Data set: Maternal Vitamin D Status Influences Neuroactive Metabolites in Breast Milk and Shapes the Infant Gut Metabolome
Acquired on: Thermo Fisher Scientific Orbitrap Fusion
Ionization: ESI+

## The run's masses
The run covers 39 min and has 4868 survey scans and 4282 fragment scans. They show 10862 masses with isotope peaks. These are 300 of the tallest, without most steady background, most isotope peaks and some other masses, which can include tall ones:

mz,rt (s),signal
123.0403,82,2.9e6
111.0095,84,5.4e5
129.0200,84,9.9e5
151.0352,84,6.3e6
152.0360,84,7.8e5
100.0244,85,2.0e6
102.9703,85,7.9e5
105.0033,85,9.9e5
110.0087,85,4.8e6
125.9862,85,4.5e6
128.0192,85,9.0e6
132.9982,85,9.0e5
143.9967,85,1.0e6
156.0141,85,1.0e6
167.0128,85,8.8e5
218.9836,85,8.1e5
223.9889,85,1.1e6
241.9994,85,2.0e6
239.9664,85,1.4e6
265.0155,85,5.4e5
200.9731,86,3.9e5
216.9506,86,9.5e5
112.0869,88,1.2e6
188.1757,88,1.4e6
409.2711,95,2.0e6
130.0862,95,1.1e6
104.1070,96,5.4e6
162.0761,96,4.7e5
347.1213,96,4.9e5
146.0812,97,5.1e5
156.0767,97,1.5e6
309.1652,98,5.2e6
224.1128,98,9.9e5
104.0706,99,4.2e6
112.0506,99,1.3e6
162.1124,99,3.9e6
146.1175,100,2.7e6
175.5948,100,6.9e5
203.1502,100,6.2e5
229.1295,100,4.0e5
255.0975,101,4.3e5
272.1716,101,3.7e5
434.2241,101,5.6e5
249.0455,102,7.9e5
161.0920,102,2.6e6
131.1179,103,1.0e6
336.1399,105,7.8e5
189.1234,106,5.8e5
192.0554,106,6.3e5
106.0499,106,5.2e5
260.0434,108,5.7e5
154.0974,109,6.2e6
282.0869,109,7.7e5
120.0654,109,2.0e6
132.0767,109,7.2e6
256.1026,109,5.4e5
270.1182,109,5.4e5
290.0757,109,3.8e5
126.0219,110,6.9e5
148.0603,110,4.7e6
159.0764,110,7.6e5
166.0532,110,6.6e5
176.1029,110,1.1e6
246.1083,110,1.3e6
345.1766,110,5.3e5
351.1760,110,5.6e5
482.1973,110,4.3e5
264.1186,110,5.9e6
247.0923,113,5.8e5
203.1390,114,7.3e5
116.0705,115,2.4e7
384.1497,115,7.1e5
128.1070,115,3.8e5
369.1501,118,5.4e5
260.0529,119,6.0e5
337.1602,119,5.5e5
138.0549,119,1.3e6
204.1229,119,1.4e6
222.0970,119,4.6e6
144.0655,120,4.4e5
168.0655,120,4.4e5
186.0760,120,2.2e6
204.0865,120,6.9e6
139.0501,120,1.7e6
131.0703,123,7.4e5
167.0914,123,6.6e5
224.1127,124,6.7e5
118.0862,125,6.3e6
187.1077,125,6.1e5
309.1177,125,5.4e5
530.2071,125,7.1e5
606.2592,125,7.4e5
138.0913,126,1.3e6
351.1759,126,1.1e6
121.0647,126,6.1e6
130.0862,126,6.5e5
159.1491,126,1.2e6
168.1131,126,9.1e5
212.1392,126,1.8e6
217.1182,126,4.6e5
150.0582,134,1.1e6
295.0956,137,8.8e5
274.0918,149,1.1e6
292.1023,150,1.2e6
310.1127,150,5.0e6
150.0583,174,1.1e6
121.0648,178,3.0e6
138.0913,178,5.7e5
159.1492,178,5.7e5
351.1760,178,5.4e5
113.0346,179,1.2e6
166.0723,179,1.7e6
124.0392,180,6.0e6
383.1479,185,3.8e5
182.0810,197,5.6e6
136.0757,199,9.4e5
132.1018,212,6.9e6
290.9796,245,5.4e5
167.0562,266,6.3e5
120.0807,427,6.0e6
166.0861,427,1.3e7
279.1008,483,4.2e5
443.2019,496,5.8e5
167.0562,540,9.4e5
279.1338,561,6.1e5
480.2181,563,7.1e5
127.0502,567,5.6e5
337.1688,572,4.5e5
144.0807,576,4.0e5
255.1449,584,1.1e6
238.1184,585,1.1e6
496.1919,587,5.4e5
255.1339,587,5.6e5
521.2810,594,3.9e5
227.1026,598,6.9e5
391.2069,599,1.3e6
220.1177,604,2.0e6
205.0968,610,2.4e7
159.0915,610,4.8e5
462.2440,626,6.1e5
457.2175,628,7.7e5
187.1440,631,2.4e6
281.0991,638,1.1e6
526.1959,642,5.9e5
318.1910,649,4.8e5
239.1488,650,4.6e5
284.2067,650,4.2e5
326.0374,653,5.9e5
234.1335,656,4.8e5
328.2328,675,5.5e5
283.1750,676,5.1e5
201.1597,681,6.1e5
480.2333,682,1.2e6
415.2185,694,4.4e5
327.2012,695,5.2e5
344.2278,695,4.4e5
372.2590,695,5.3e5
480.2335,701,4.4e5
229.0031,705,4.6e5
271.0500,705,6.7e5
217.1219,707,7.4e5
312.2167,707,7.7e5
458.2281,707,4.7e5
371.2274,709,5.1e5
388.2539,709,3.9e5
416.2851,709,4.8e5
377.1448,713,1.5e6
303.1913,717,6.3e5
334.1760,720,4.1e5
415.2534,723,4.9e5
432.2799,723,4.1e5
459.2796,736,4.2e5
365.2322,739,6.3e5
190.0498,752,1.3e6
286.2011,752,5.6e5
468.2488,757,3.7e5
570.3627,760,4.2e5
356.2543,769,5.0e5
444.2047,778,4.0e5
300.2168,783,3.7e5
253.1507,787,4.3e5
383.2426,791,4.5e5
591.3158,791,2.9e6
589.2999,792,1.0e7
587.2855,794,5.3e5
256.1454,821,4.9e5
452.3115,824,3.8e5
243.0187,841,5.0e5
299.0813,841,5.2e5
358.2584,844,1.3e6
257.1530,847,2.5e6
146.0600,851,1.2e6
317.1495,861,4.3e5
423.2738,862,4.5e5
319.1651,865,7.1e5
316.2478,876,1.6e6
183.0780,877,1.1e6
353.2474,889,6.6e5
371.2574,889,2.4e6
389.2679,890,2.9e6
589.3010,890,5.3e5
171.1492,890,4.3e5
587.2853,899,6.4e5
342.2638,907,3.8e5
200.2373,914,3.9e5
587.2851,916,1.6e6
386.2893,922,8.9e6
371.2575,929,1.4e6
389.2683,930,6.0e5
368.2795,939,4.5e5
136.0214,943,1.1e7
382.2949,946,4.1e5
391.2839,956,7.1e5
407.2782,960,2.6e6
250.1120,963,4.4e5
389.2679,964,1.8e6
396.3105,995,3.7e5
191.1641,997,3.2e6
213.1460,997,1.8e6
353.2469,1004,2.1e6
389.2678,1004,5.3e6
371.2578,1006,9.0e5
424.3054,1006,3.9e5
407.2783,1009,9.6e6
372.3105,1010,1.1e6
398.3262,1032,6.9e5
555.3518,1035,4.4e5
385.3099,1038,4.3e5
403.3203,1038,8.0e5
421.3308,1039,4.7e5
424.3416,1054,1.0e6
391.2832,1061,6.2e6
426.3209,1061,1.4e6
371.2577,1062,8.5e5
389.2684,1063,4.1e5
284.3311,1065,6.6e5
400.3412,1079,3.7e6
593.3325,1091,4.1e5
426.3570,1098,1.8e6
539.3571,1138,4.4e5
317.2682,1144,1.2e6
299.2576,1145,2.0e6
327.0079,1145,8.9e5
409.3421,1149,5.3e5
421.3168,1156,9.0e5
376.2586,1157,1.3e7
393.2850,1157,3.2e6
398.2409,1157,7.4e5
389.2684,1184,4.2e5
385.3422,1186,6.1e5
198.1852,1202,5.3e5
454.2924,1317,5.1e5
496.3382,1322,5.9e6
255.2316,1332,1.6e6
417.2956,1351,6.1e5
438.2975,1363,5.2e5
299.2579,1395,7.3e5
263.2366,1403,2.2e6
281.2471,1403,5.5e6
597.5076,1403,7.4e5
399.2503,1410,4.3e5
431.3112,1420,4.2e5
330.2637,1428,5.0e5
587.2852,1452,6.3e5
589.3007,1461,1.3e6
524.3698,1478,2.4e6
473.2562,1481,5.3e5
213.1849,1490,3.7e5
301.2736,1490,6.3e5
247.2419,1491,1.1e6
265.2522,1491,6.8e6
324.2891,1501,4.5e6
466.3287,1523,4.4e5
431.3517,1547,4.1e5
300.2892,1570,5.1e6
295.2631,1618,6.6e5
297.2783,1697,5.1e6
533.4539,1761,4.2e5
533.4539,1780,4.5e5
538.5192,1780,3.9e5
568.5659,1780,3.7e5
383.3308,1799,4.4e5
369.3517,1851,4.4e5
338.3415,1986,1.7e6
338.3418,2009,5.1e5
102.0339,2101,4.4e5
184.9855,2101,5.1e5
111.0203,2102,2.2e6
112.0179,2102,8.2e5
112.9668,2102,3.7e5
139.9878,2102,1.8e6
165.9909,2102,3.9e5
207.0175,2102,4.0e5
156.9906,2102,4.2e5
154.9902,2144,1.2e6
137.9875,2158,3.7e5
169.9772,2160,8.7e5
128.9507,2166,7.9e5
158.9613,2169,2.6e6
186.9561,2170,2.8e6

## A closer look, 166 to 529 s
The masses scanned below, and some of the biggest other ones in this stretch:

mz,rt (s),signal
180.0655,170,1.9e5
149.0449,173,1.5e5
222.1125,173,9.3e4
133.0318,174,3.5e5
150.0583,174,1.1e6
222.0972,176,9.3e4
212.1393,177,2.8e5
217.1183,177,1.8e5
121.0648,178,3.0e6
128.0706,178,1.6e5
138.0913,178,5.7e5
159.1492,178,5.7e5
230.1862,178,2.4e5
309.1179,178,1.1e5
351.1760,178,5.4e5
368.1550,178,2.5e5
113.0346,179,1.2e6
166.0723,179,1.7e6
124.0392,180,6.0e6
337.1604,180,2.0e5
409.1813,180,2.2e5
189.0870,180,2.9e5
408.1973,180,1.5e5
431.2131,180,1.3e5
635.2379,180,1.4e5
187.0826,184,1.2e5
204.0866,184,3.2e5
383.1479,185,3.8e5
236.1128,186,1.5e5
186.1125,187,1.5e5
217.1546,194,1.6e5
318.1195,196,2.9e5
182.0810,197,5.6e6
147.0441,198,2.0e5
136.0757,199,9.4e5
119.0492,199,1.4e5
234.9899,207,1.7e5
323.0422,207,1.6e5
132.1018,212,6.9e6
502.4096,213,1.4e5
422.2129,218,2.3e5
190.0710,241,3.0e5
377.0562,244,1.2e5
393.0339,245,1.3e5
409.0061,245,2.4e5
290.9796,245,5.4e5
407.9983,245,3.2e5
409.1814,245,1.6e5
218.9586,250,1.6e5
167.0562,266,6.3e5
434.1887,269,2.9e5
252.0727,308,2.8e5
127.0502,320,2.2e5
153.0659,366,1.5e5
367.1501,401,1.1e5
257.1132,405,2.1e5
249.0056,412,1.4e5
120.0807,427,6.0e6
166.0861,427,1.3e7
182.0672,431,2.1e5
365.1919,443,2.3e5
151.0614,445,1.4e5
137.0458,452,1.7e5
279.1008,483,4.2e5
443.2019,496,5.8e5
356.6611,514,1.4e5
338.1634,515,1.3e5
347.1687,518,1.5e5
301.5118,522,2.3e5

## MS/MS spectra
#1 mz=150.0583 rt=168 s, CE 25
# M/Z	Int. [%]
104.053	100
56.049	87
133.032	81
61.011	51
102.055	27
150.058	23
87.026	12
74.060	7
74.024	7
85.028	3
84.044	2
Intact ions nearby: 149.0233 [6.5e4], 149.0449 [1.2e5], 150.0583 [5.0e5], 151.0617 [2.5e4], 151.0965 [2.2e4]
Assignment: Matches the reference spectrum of Methionine. Formula C5H11NO2S, ion [M+H]+, structure CSCCC(N)C(=O)O. Class: Organic acids and derivatives / Carboxylic acids and derivatives.
Peak formulas, by exact mass: 56.049: C3H6N+ (loss of C2H6O2S); 61.011: C2H5S+ (loss of C3H7NO2); 74.024: C2H4NO2+ (loss of C3H8S); 74.060: C3H8NO+ (loss of C2H4OS); 84.044: C4H6NO+; 85.028: C4H5O2+; 87.026: C4H7S+ (loss of CH5NO2); 102.055: C4H8NO2+ (loss of CH4S); 104.053: C4H10NS+ (loss of CH2O2); 133.032: C5H9O2S+ (loss of NH3); 150.058: C5H12NO2S+ precursor

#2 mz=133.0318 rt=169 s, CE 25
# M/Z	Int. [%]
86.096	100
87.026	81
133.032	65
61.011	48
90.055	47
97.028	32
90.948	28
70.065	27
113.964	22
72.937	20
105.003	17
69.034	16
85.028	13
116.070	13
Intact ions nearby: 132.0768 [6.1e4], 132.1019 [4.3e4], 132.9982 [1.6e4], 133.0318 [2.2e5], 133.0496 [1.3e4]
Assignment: Appears at about the same time as scan 1, and together they fit one molecule, C5H11NO2S, as [M+H]+ there and [M+H-NH3]+ here. From this scan alone: Neutral losses: CH2O2 to 87.026, CH4S to 85.028. Fragments with one fitting formula: 85.028 C4H5O2+, 69.034 C4H5O+. No formula scored well. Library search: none.

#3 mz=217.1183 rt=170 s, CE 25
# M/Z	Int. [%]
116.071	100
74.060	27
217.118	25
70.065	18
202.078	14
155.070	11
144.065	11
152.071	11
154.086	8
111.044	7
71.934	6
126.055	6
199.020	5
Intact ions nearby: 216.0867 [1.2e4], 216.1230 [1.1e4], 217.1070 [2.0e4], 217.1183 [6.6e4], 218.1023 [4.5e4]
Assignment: [M+H]+ of C9H16N2O4; a weak lead is H-thr-pro-oh, CC(O)C(N)C(=O)N1CCCC1C(=O)O or something close to it. Confidence 0.55. Likely class: Carboxylic acids and derivatives.
Peak formulas, by exact mass: 70.065: C4H8N+; 74.060: C3H8NO+; 111.044: C6H7O2+; 116.071: C5H10NO2+; 126.055: C6H8NO2+ (loss of C3H9NO2); 144.065: C6H10NO3+ (loss of C3H7NO); 152.071: C8H10NO2+; 154.086: C8H12NO2+ (loss of CH5NO2); 155.070: C8H11O3+ (loss of CH6N2O); 217.118: C9H17N2O4+ precursor

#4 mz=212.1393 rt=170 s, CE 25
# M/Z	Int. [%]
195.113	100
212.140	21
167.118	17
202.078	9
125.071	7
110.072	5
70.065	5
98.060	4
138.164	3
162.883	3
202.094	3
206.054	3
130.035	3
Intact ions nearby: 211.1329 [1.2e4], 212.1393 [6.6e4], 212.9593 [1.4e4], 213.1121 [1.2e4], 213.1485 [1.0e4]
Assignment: The ion is C10H18N3O2+. Confidence 0.99.
Chance of each structure: 0.17 O=C1C2CCCN2C(=O)C2CCCN12 as [M+NH4]+; 0.04 NCCCC1NC(=O)C2CCCN2C1=O as [M+H]+; 0.79 something else
Peak formulas, by exact mass: 70.065: C4H8N+; 110.072: C5H8N3+; 125.071: C6H9N2O+ (loss of C4H9NO); 167.118: C9H15N2O+ (loss of CH3NO); 195.113: C10H15N2O2+ (loss of NH3); 212.140: C10H18N3O2+ precursor

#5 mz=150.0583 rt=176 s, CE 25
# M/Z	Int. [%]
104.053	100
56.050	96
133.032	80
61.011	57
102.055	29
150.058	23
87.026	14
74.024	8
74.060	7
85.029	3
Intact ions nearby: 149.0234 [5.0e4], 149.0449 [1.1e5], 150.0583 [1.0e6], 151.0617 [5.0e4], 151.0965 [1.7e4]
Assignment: Neutral formula C5H11NO2S ([M+H]+); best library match Methionine, SMILES CSCCC(N)C(=O)O. Class: Organic acids and derivatives / Carboxylic acids and derivatives.
Peak formulas, by exact mass: 56.050: C3H6N+ (loss of C2H6O2S); 61.011: C2H5S+ (loss of C3H7NO2); 74.024: C2H4NO2+ (loss of C3H8S); 74.060: C3H8NO+ (loss of C2H4OS); 85.029: C4H5O2+; 87.026: C4H7S+ (loss of CH5NO2); 102.055: C4H8NO2+ (loss of CH4S); 104.053: C4H10NS+ (loss of CH2O2); 133.032: C5H9O2S+ (loss of NH3); 150.058: C5H12NO2S+ precursor

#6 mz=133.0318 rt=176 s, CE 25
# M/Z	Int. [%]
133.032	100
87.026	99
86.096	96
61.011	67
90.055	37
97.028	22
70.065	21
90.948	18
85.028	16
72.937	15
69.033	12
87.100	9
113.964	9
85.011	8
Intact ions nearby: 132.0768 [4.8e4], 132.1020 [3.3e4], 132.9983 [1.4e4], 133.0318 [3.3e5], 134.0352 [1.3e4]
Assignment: Appears at about the same time as scan 1, and the two masses fit one molecule, C5H11NO2S, as [M+H]+ there and [M+H-NH3]+ here. Going by this scan only: Neutral losses: CH2O2 to 87.026, CH4S to 85.028. Fragments with one fitting formula: 85.028 C4H5O2+, 69.033 C4H5O+. No formula scored well. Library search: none.

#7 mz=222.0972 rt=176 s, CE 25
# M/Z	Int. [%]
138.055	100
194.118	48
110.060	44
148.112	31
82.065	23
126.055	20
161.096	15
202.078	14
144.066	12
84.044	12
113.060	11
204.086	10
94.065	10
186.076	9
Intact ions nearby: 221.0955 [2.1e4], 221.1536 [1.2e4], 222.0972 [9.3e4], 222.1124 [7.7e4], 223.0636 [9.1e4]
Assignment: [M+H]+ of C8H15NO6; a weak lead is N-acetylglucosamine, CC(=O)NC1C(O)OC(CO)C(O)C1O or something close to it. Confidence 0.60. Likely class: Organooxygen compounds.
Chance of each structure for C8H15NO6 [M+H]+: 0.26 N-acetylglucosamine, CC(=O)NC1C(O)OC(CO)C(O)C1O; 0.12 N-Acetyl-D-Mannosamine, CC(=O)NC(C=O)C(O)C(O)C(O)CO; 0.62 something else
Peak formulas, by exact mass: 82.065: C5H8N+; 84.044: C4H6NO+; 94.065: C6H8N+; 110.060: C6H8NO+; 113.060: C6H9O2+; 126.055: C6H8NO2+; 138.055: C7H8NO2+; 144.066: C6H10NO3+ (loss of C2H6O3); 186.076: C8H12NO4+ (loss of 2 H2O); 204.086: C8H14NO5+ (loss of H2O)

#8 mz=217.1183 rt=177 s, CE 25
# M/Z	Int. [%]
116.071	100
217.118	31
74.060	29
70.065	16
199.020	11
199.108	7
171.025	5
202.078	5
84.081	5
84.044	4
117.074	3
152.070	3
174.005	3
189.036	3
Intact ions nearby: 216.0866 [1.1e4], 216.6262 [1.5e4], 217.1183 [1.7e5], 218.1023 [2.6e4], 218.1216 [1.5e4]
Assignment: Formula C9H16N2O4, ion [M+H]+. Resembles H-thr-pro-oh (N1(C(=O)C(N)C(C)O)CCCC1C(=O)O) but not peak for peak; possibly an isomer. (Carboxylic acids and derivatives).
Peak formulas, by exact mass: 70.065: C4H8N+; 74.060: C3H8NO+; 84.044: C4H6NO+; 84.081: C5H10N+; 116.071: C5H10NO2+; 199.108: C9H15N2O3+ (loss of H2O); 217.118: C9H17N2O4+ precursor

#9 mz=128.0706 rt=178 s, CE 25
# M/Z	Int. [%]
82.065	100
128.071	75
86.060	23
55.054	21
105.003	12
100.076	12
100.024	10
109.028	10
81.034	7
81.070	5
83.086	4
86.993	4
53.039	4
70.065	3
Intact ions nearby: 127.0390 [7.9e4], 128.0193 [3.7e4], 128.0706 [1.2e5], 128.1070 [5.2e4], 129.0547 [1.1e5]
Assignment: The ion is C6H10NO2+. Confidence 1.00.
Peak formulas, by exact mass: 55.054: C4H7+ (loss of C2H3NO2); 81.034: C5H5O+ (loss of CH5NO); 82.065: C5H8N+ (loss of CH2O2); 86.060: C4H8NO+ (loss of C2H2O); 100.076: C5H10NO+ (loss of CO); 128.071: C6H10NO2+ precursor

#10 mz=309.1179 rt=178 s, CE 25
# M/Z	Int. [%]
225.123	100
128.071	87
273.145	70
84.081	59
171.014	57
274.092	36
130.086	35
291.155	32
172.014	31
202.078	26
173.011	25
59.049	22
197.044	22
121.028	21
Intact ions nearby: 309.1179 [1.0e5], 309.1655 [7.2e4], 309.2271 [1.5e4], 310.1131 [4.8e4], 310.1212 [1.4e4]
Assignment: Fragments with one fitting formula: 130.086 C6H12NO2+, 128.071 C6H10NO2+, 84.081 C5H10N+, 59.049 C3H7O+. Often a marker: 84.081 (lysine or pipecolate immonium); isomers are possible. No formula scored well. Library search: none.

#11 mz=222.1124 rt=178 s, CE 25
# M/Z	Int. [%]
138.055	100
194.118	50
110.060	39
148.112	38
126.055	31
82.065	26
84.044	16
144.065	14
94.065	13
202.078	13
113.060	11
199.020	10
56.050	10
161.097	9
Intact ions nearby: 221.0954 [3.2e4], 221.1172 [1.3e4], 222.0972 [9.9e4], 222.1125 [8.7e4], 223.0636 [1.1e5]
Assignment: Ion C12H16NO3+, likely [M+H]+ of C12H15NO3; structure open. Confidence 0.76. The spectrum may be mixed.
Chance of each structure for C12H15NO3 [M+H]+: 0.23 CCC(C)C1C(=O)OCc2ccc(C=O)n21; 0.03 Cc1ccc(C=O)n1C1C(=O)OC(C)C1C (in silico); 0.74 something else
Peak formulas, by exact mass: 56.050: C3H6N+; 82.065: C5H8N+; 84.044: C4H6NO+; 94.065: C6H8N+; 110.060: C6H8NO+; 113.060: C6H9O2+; 126.055: C6H8NO2+ (loss of C6H8O); 138.055: C7H8NO2+ (loss of C5H8O); 144.065: C6H10NO3+ (loss of C6H6); 148.112: C10H14N+ (loss of C2H2O3); 161.097: C11H13O+ (loss of CH3NO2); 194.118: C11H16NO2+ (loss of CO)

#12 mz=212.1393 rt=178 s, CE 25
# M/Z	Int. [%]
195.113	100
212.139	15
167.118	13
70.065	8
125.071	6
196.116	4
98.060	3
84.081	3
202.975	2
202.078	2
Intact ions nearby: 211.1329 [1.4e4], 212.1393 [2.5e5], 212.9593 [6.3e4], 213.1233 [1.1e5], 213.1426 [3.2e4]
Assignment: The ion is C10H18N3O2+. Confidence 0.99. Likely class: Carboxylic acids and derivatives.
Chance of each structure: 0.17 O=C1C2CCCN2C(=O)C2CCCN12 as [M+NH4]+; 0.04 NCCCC1NC(=O)C2CCCN2C1=O as [M+H]+; 0.79 something else
Peak formulas, by exact mass: 70.065: C4H8N+; 125.071: C6H9N2O+ (loss of C4H9NO); 167.118: C9H15N2O+ (loss of CH3NO); 195.113: C10H15N2O2+ (loss of NH3); 212.139: C10H18N3O2+ precursor

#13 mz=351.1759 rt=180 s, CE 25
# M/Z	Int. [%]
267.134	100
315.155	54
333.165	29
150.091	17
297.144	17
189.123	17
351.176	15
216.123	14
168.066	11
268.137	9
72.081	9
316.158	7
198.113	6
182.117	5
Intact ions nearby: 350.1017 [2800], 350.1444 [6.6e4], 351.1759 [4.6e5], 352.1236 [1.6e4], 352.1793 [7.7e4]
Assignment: Ion C14H27N2O8+, likely [M+H]+ of C14H26N2O8; structure open. Confidence 0.96.
Peak formulas, by exact mass: 72.081: C4H10N+; 150.091: C9H12NO+; 168.066: C8H10NO3+; 182.117: C10H16NO2+; 189.123: C8H17N2O3+; 198.113: C10H16NO3+; 216.123: C10H18NO4+; 267.134: C13H19N2O4+; 297.144: C14H21N2O5+ (loss of 3 H2O); 315.155: C14H23N2O6+ (loss of 2 H2O); 333.165: C14H25N2O7+ (loss of H2O); 351.176: C14H27N2O8+ precursor

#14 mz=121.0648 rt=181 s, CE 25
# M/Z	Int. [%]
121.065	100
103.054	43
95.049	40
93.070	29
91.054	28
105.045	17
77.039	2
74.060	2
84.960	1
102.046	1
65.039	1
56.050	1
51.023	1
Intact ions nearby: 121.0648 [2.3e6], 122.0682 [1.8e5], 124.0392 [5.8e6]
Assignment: The ion is C8H9O+. Confidence 1.00.
Peak formulas, by exact mass: 77.039: C6H5+ (loss of C2H4O); 91.054: C7H7+ (loss of CH2O); 93.070: C7H9+ (loss of CO); 95.049: C6H7O+ (loss of C2H2); 103.054: C8H7+ (loss of H2O); 121.065: C8H9O+ precursor

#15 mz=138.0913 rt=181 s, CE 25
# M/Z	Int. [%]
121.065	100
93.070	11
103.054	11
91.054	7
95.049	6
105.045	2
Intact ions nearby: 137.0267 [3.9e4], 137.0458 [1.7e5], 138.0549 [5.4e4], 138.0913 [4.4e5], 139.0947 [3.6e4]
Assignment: The ion is C8H12NO+. Confidence 1.00. Likely class: Benzene and substituted derivatives.
Peak formulas, by exact mass: 91.054: C7H7+ (loss of CH5NO); 93.070: C7H9+ (loss of CH3NO); 95.049: C6H7O+ (loss of C2H5N); 103.054: C8H7+ (loss of H2O + NH3); 121.065: C8H9O+ (loss of NH3)

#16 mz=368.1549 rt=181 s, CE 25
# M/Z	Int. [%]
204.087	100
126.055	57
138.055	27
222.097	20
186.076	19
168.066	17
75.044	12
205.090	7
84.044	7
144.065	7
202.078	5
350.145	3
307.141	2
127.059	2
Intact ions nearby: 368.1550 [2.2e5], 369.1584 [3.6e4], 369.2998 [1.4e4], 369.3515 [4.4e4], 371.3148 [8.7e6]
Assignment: Ion C14H26NO10+, likely [M+H]+ of C14H25NO10; structure open. Confidence 0.98. Likely class: Organooxygen compounds.
Chance of each structure for C14H25NO10 [M+H]+: 0.10 CC(=O)NC1C(O)OC(CO)C(O)C1OC1OC(C)C(O)C(O)C1O; 0.07 alpha-Fucp-(1->4)-GlcpNAc, CC(=O)NC1C(O)OC(CO)C(OC2OC(C)C(O)C(O)C2O)C1O; 0.83 something else
Peak formulas, by exact mass: 75.044: C3H7O2+; 84.044: C4H6NO+; 126.055: C6H8NO2+; 138.055: C7H8NO2+; 144.065: C6H10NO3+; 168.066: C8H10NO3+; 186.076: C8H12NO4+; 204.087: C8H14NO5+; 222.097: C8H16NO6+

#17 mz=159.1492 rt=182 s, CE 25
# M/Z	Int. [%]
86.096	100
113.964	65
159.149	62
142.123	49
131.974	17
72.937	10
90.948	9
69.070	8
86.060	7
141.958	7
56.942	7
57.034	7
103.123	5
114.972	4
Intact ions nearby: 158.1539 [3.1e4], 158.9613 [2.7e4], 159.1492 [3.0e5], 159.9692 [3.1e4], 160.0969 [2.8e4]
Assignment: Likely C3:0 Cadaverine, CCC(=O)NCCCCCN (C8H18N2O, [M+H]+). Confidence 0.84. Likely class: Carboxylic acids and derivatives.
Chance of each structure for C8H18N2O [M+H]+: 0.84 C3:0 Cadaverine, CCC(=O)NCCCCCN; 0.16 something else
Peak formulas, by exact mass: 57.034: C3H5O+; 69.070: C5H9+ (loss of C3H10N2O); 86.060: C4H8NO+ (piece *CNC(=O)CC); 86.096: C5H12N+ (piece *CCCCCN); 103.123: C5H15N2+ (piece *NCCCCCN); 142.123: C8H16NO+ (loss of NH3); 159.149: C8H19N2O+ precursor

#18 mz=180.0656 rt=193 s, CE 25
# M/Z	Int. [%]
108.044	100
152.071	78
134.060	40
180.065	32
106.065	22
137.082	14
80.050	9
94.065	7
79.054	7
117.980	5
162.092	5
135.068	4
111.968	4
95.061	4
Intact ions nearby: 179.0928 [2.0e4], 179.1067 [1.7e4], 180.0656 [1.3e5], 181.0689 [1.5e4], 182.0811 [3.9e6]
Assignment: The ion is C9H10NO3+. Confidence 1.00.
Chance of each structure: 0.13 2-[2-formyl-5-(hydroxymethyl)pyrrol-1-yl]propanoic acid, CC(C(=O)O)n1c(C=O)ccc1CO as [M+H-H2O]+ (in silico); 0.11 CC1C(=O)OCc2ccc(C=O)n21 as [M+H]+; 0.76 something else
Peak formulas, by exact mass: 79.054: C6H7+; 80.050: C5H6N+; 94.065: C6H8N+ (loss of C3H2O3); 106.065: C7H8N+ (loss of C2H2O3); 108.044: C6H6NO+ (loss of C3H4O2); 134.060: C8H8NO+ (loss of CH2O2); 152.071: C8H10NO2+ (loss of CO); 180.065: C9H10NO3+ precursor

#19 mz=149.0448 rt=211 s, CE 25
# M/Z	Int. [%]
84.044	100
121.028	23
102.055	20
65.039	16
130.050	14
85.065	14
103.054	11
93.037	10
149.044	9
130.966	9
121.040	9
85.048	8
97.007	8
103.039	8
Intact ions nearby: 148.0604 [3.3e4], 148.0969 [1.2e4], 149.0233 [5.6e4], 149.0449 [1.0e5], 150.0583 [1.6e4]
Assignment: Fragments with one fitting formula: 103.039 C4H7O3+, 84.044 C4H6NO+. Often a marker: 84.044 (glutamate or glutamine fragment); isomers are possible. No formula scored well. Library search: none.

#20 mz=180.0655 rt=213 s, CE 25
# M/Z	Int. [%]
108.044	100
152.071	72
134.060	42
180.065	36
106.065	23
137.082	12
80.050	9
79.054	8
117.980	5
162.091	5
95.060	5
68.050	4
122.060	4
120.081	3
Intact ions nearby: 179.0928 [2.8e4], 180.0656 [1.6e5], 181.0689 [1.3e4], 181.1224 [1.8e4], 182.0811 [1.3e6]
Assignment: The ion is C9H10NO3+. Confidence 1.00.
Chance of each structure: 0.13 2-[2-formyl-5-(hydroxymethyl)pyrrol-1-yl]propanoic acid, CC(C(=O)O)n1c(C=O)ccc1CO as [M+H-H2O]+ (in silico); 0.11 CC1C(=O)OCc2ccc(C=O)n21 as [M+H]+; 0.76 something else
Peak formulas, by exact mass: 79.054: C6H7+; 80.050: C5H6N+; 106.065: C7H8N+ (loss of C2H2O3); 108.044: C6H6NO+ (loss of C3H4O2); 134.060: C8H8NO+ (loss of CH2O2); 152.071: C8H10NO2+ (loss of CO); 180.065: C9H10NO3+ precursor

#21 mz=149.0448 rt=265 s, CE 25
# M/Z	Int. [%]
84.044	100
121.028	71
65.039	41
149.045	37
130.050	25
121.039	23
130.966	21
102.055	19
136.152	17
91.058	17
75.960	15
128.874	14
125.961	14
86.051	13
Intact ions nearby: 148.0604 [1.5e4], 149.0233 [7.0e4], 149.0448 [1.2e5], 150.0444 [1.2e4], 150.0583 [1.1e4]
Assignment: Fragments with one fitting formula: 84.044 C4H6NO+. Often a marker: 84.044 (glutamate or glutamine fragment); isomers are possible. No formula scored well. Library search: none.

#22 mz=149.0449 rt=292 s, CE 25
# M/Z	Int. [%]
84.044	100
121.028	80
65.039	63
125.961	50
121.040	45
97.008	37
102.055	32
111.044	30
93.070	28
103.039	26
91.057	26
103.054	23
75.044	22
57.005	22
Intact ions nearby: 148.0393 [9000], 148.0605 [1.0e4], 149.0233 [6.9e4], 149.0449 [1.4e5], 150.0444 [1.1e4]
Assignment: Neutral losses: CH2O2 to 103.039, C2H2O3 to 75.044. Fragments with one fitting formula: 111.044 C6H7O2+, 103.039 C4H7O3+, 84.044 C4H6NO+, 75.044 C3H7O2+. Often a marker: 84.044 (glutamate or glutamine fragment); isomers are possible. No formula scored well. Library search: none.

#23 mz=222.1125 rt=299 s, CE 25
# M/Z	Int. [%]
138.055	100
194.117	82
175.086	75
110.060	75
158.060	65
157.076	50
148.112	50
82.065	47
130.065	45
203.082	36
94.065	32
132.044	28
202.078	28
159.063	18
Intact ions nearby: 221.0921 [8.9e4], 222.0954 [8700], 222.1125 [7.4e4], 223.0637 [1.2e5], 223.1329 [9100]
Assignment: The ion is C12H16NO3+. Confidence 0.99.
Chance of each structure for C12H15NO3 [M+H]+: 0.16 CCC(C)C1C(=O)OCc2ccc(C=O)n21; 0.16 CC(C)CC1C(=O)OCc2ccc(C=O)n21; 0.68 something else
Peak formulas, by exact mass: 82.065: C5H8N+; 94.065: C6H8N+; 110.060: C6H8NO+; 130.065: C9H8N+ (loss of C3H8O3); 132.044: C8H6NO+ (loss of C4H10O2); 138.055: C7H8NO2+ (loss of C5H8O); 148.112: C10H14N+ (loss of C2H2O3); 158.060: C10H8NO+; 194.117: C11H16NO2+ (loss of CO)

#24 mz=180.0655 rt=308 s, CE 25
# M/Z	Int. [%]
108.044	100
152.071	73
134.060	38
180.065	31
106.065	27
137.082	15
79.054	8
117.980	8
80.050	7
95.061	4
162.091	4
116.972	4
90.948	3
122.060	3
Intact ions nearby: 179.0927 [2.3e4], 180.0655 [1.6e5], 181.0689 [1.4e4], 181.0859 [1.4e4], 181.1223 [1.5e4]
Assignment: The ion is C9H10NO3+. Confidence 1.00.
Chance of each structure: 0.13 2-[2-formyl-5-(hydroxymethyl)pyrrol-1-yl]propanoic acid, CC(C(=O)O)n1c(C=O)ccc1CO as [M+H-H2O]+ (in silico); 0.11 CC1C(=O)OCc2ccc(C=O)n21 as [M+H]+; 0.76 something else
Peak formulas, by exact mass: 79.054: C6H7+; 80.050: C5H6N+; 106.065: C7H8N+ (loss of C2H2O3); 108.044: C6H6NO+ (loss of C3H4O2); 134.060: C8H8NO+ (loss of CH2O2); 152.071: C8H10NO2+ (loss of CO); 180.065: C9H10NO3+ precursor

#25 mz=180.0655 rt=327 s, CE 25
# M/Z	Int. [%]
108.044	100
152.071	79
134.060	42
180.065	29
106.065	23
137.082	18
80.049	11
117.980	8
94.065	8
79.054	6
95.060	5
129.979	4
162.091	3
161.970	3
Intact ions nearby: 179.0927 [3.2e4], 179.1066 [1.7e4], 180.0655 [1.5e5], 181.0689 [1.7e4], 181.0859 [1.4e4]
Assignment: The ion is C9H10NO3+. Confidence 1.00.
Chance of each structure: 0.13 2-[2-formyl-5-(hydroxymethyl)pyrrol-1-yl]propanoic acid, CC(C(=O)O)n1c(C=O)ccc1CO as [M+H-H2O]+ (in silico); 0.11 CC1C(=O)OCc2ccc(C=O)n21 as [M+H]+; 0.76 something else
Peak formulas, by exact mass: 79.054: C6H7+; 80.049: C5H6N+; 94.065: C6H8N+ (loss of C3H2O3); 106.065: C7H8N+ (loss of C2H2O3); 108.044: C6H6NO+ (loss of C3H4O2); 134.060: C8H8NO+ (loss of CH2O2); 152.071: C8H10NO2+ (loss of CO); 180.065: C9H10NO3+ precursor

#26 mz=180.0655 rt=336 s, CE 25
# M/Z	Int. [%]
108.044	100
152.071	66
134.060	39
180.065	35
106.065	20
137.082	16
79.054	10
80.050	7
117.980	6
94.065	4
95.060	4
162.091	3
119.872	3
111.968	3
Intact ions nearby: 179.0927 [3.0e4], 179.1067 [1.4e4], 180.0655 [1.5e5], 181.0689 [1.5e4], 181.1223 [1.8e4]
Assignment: The ion is C9H10NO3+. Confidence 1.00.
Chance of each structure: 0.13 2-[2-formyl-5-(hydroxymethyl)pyrrol-1-yl]propanoic acid, CC(C(=O)O)n1c(C=O)ccc1CO as [M+H-H2O]+ (in silico); 0.11 CC1C(=O)OCc2ccc(C=O)n21 as [M+H]+; 0.76 something else
Peak formulas, by exact mass: 79.054: C6H7+; 80.050: C5H6N+; 106.065: C7H8N+ (loss of C2H2O3); 108.044: C6H6NO+ (loss of C3H4O2); 134.060: C8H8NO+ (loss of CH2O2); 152.071: C8H10NO2+ (loss of CO); 180.065: C9H10NO3+ precursor

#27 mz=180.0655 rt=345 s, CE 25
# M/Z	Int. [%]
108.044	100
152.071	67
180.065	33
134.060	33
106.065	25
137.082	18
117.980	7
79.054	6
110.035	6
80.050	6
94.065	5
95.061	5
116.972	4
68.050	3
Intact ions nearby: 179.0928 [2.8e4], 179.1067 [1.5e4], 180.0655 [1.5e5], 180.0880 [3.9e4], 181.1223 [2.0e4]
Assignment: The ion is C9H10NO3+. Confidence 1.00.
Chance of each structure: 0.13 2-[2-formyl-5-(hydroxymethyl)pyrrol-1-yl]propanoic acid, CC(C(=O)O)n1c(C=O)ccc1CO as [M+H-H2O]+ (in silico); 0.11 CC1C(=O)OCc2ccc(C=O)n21 as [M+H]+; 0.76 something else
Peak formulas, by exact mass: 79.054: C6H7+; 80.050: C5H6N+; 94.065: C6H8N+ (loss of C3H2O3); 106.065: C7H8N+ (loss of C2H2O3); 108.044: C6H6NO+ (loss of C3H4O2); 134.060: C8H8NO+ (loss of CH2O2); 152.071: C8H10NO2+ (loss of CO); 180.065: C9H10NO3+ precursor

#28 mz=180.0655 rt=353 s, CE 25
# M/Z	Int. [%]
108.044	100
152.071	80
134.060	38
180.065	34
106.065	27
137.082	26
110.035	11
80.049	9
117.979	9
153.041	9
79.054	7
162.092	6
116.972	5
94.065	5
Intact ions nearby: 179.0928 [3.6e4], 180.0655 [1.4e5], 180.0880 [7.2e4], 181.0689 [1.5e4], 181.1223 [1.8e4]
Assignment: The ion is C9H10NO3+. Confidence 1.00.
Chance of each structure: 0.13 2-[2-formyl-5-(hydroxymethyl)pyrrol-1-yl]propanoic acid, CC(C(=O)O)n1c(C=O)ccc1CO as [M+H-H2O]+ (in silico); 0.11 CC1C(=O)OCc2ccc(C=O)n21 as [M+H]+; 0.76 something else
Peak formulas, by exact mass: 79.054: C6H7+; 80.049: C5H6N+; 94.065: C6H8N+ (loss of C3H2O3); 106.065: C7H8N+ (loss of C2H2O3); 108.044: C6H6NO+ (loss of C3H4O2); 134.060: C8H8NO+ (loss of CH2O2); 152.071: C8H10NO2+ (loss of CO); 180.065: C9H10NO3+ precursor

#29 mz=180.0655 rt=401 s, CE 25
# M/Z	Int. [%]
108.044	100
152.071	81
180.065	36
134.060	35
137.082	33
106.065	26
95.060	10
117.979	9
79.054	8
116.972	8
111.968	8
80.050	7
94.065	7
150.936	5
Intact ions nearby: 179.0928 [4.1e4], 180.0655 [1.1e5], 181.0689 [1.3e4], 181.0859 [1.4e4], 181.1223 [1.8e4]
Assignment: The ion is C9H10NO3+. Confidence 1.00.
Chance of each structure: 0.13 2-[2-formyl-5-(hydroxymethyl)pyrrol-1-yl]propanoic acid, CC(C(=O)O)n1c(C=O)ccc1CO as [M+H-H2O]+ (in silico); 0.11 CC1C(=O)OCc2ccc(C=O)n21 as [M+H]+; 0.76 something else
Peak formulas, by exact mass: 79.054: C6H7+; 80.050: C5H6N+; 94.065: C6H8N+ (loss of C3H2O3); 106.065: C7H8N+ (loss of C2H2O3); 108.044: C6H6NO+ (loss of C3H4O2); 134.060: C8H8NO+ (loss of CH2O2); 152.071: C8H10NO2+ (loss of CO); 180.065: C9H10NO3+ precursor

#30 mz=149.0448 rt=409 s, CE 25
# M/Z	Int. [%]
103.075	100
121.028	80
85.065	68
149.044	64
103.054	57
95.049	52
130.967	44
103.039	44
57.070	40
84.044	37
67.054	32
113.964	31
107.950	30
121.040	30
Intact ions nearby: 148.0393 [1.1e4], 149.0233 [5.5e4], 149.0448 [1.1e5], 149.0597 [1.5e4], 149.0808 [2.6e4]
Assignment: Neutral losses: CH2O2 to 103.039. Fragments with one fitting formula: 103.039 C4H7O3+, 95.049 C6H7O+, 84.044 C4H6NO+. Often a marker: 84.044 (glutamate or glutamine fragment); isomers are possible. No formula scored well. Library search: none. The spectrum may be mixed.

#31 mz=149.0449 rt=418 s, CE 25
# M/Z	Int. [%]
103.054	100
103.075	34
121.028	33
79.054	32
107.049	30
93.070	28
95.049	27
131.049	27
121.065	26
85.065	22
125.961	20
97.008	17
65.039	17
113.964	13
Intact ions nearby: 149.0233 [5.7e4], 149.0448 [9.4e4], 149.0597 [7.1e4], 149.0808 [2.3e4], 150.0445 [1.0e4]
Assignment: Fragments with one fitting formula: 95.049 C6H7O+, 79.054 C6H7+. No formula scored well. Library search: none. The spectrum may be mixed.

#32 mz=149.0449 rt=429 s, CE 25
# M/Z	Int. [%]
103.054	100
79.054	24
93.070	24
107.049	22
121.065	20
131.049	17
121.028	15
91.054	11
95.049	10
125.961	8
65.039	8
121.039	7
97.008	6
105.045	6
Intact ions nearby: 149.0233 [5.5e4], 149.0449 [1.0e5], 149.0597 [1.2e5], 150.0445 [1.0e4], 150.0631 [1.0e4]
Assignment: Fragments with one fitting formula: 105.045 C6H5N2+, 95.049 C6H7O+, 79.054 C6H7+. No formula scored well. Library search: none. The spectrum may be mixed.

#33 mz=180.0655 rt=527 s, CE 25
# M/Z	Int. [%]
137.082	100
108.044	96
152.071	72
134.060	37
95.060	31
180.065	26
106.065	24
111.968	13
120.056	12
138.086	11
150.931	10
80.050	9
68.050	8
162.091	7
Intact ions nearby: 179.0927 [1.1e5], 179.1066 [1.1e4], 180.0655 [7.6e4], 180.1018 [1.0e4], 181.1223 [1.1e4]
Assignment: The ion is C9H10NO3+. Confidence 1.00.
Chance of each structure: 0.13 2-[2-formyl-5-(hydroxymethyl)pyrrol-1-yl]propanoic acid, CC(C(=O)O)n1c(C=O)ccc1CO as [M+H-H2O]+ (in silico); 0.11 CC1C(=O)OCc2ccc(C=O)n21 as [M+H]+; 0.76 something else
Peak formulas, by exact mass: 68.050: C4H6N+; 80.050: C5H6N+; 106.065: C7H8N+ (loss of C2H2O3); 108.044: C6H6NO+ (loss of C3H4O2); 134.060: C8H8NO+ (loss of CH2O2); 152.071: C8H10NO2+ (loss of CO); 180.065: C9H10NO3+ precursor

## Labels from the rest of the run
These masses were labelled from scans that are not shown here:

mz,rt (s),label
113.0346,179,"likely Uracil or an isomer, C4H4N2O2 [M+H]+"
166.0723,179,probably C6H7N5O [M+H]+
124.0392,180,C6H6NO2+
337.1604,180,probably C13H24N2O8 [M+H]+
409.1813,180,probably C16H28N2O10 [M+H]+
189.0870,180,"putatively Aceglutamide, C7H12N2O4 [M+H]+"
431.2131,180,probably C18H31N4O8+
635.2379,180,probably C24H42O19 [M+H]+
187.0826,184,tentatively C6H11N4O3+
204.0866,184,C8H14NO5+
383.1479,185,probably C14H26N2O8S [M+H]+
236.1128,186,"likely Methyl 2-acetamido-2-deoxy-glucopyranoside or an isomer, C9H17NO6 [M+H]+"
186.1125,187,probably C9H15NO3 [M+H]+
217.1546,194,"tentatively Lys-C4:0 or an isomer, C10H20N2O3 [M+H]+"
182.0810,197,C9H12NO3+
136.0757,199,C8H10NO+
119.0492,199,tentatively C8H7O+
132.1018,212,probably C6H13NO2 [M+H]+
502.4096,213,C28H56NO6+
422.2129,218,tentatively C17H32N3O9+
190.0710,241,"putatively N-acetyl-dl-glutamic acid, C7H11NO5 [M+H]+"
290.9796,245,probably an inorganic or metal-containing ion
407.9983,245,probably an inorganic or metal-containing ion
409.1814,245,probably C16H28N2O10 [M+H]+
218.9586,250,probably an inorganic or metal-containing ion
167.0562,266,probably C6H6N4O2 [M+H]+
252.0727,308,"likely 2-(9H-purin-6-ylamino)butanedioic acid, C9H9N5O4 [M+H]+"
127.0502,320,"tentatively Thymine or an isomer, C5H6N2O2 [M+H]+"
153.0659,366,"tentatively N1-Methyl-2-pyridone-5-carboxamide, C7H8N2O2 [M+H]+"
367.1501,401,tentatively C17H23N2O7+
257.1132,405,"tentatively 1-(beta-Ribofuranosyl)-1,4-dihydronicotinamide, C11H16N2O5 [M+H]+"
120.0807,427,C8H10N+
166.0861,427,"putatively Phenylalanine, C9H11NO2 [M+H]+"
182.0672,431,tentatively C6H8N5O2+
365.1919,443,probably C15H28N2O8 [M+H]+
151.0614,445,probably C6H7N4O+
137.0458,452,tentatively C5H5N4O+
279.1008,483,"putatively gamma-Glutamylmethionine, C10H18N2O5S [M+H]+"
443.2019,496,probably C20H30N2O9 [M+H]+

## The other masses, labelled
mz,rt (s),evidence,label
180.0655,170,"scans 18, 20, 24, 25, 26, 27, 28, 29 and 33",C9H10NO3+
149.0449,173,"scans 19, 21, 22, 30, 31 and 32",unknown
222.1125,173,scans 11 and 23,probably C12H15NO3 [M+H]+ (the spectrum may be mixed)
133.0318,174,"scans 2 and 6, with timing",probably [M+H-NH3]+ of the molecule that gives 150.0583 (putatively Methionine)
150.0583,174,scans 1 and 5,"putatively Methionine, C5H11NO2S [M+H]+"
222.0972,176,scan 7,"tentatively N-acetylglucosamine or an isomer, C8H15NO6 [M+H]+"
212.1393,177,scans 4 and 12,C10H18N3O2+
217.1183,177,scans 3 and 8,"tentatively H-thr-pro-oh or an isomer, C9H16N2O4 [M+H]+"
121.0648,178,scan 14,C8H9O+
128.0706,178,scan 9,C6H10NO2+
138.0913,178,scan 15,C8H12NO+
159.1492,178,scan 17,"likely C3:0 Cadaverine, C8H18N2O [M+H]+"
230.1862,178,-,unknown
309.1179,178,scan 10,unknown
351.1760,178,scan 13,probably C14H26N2O8 [M+H]+
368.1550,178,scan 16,probably C14H25NO10 [M+H]+
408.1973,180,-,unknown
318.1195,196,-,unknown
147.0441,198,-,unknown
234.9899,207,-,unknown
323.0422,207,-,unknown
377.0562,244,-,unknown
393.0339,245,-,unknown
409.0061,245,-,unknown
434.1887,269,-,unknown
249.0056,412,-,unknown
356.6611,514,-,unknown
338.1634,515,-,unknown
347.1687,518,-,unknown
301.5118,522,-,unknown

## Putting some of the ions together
- At 174 s, 2 masses probably come from one molecule, putatively Methionine (C5H11NO2S): 150.0583 [M+H]+ and 133.0318 [M+H-NH3]+.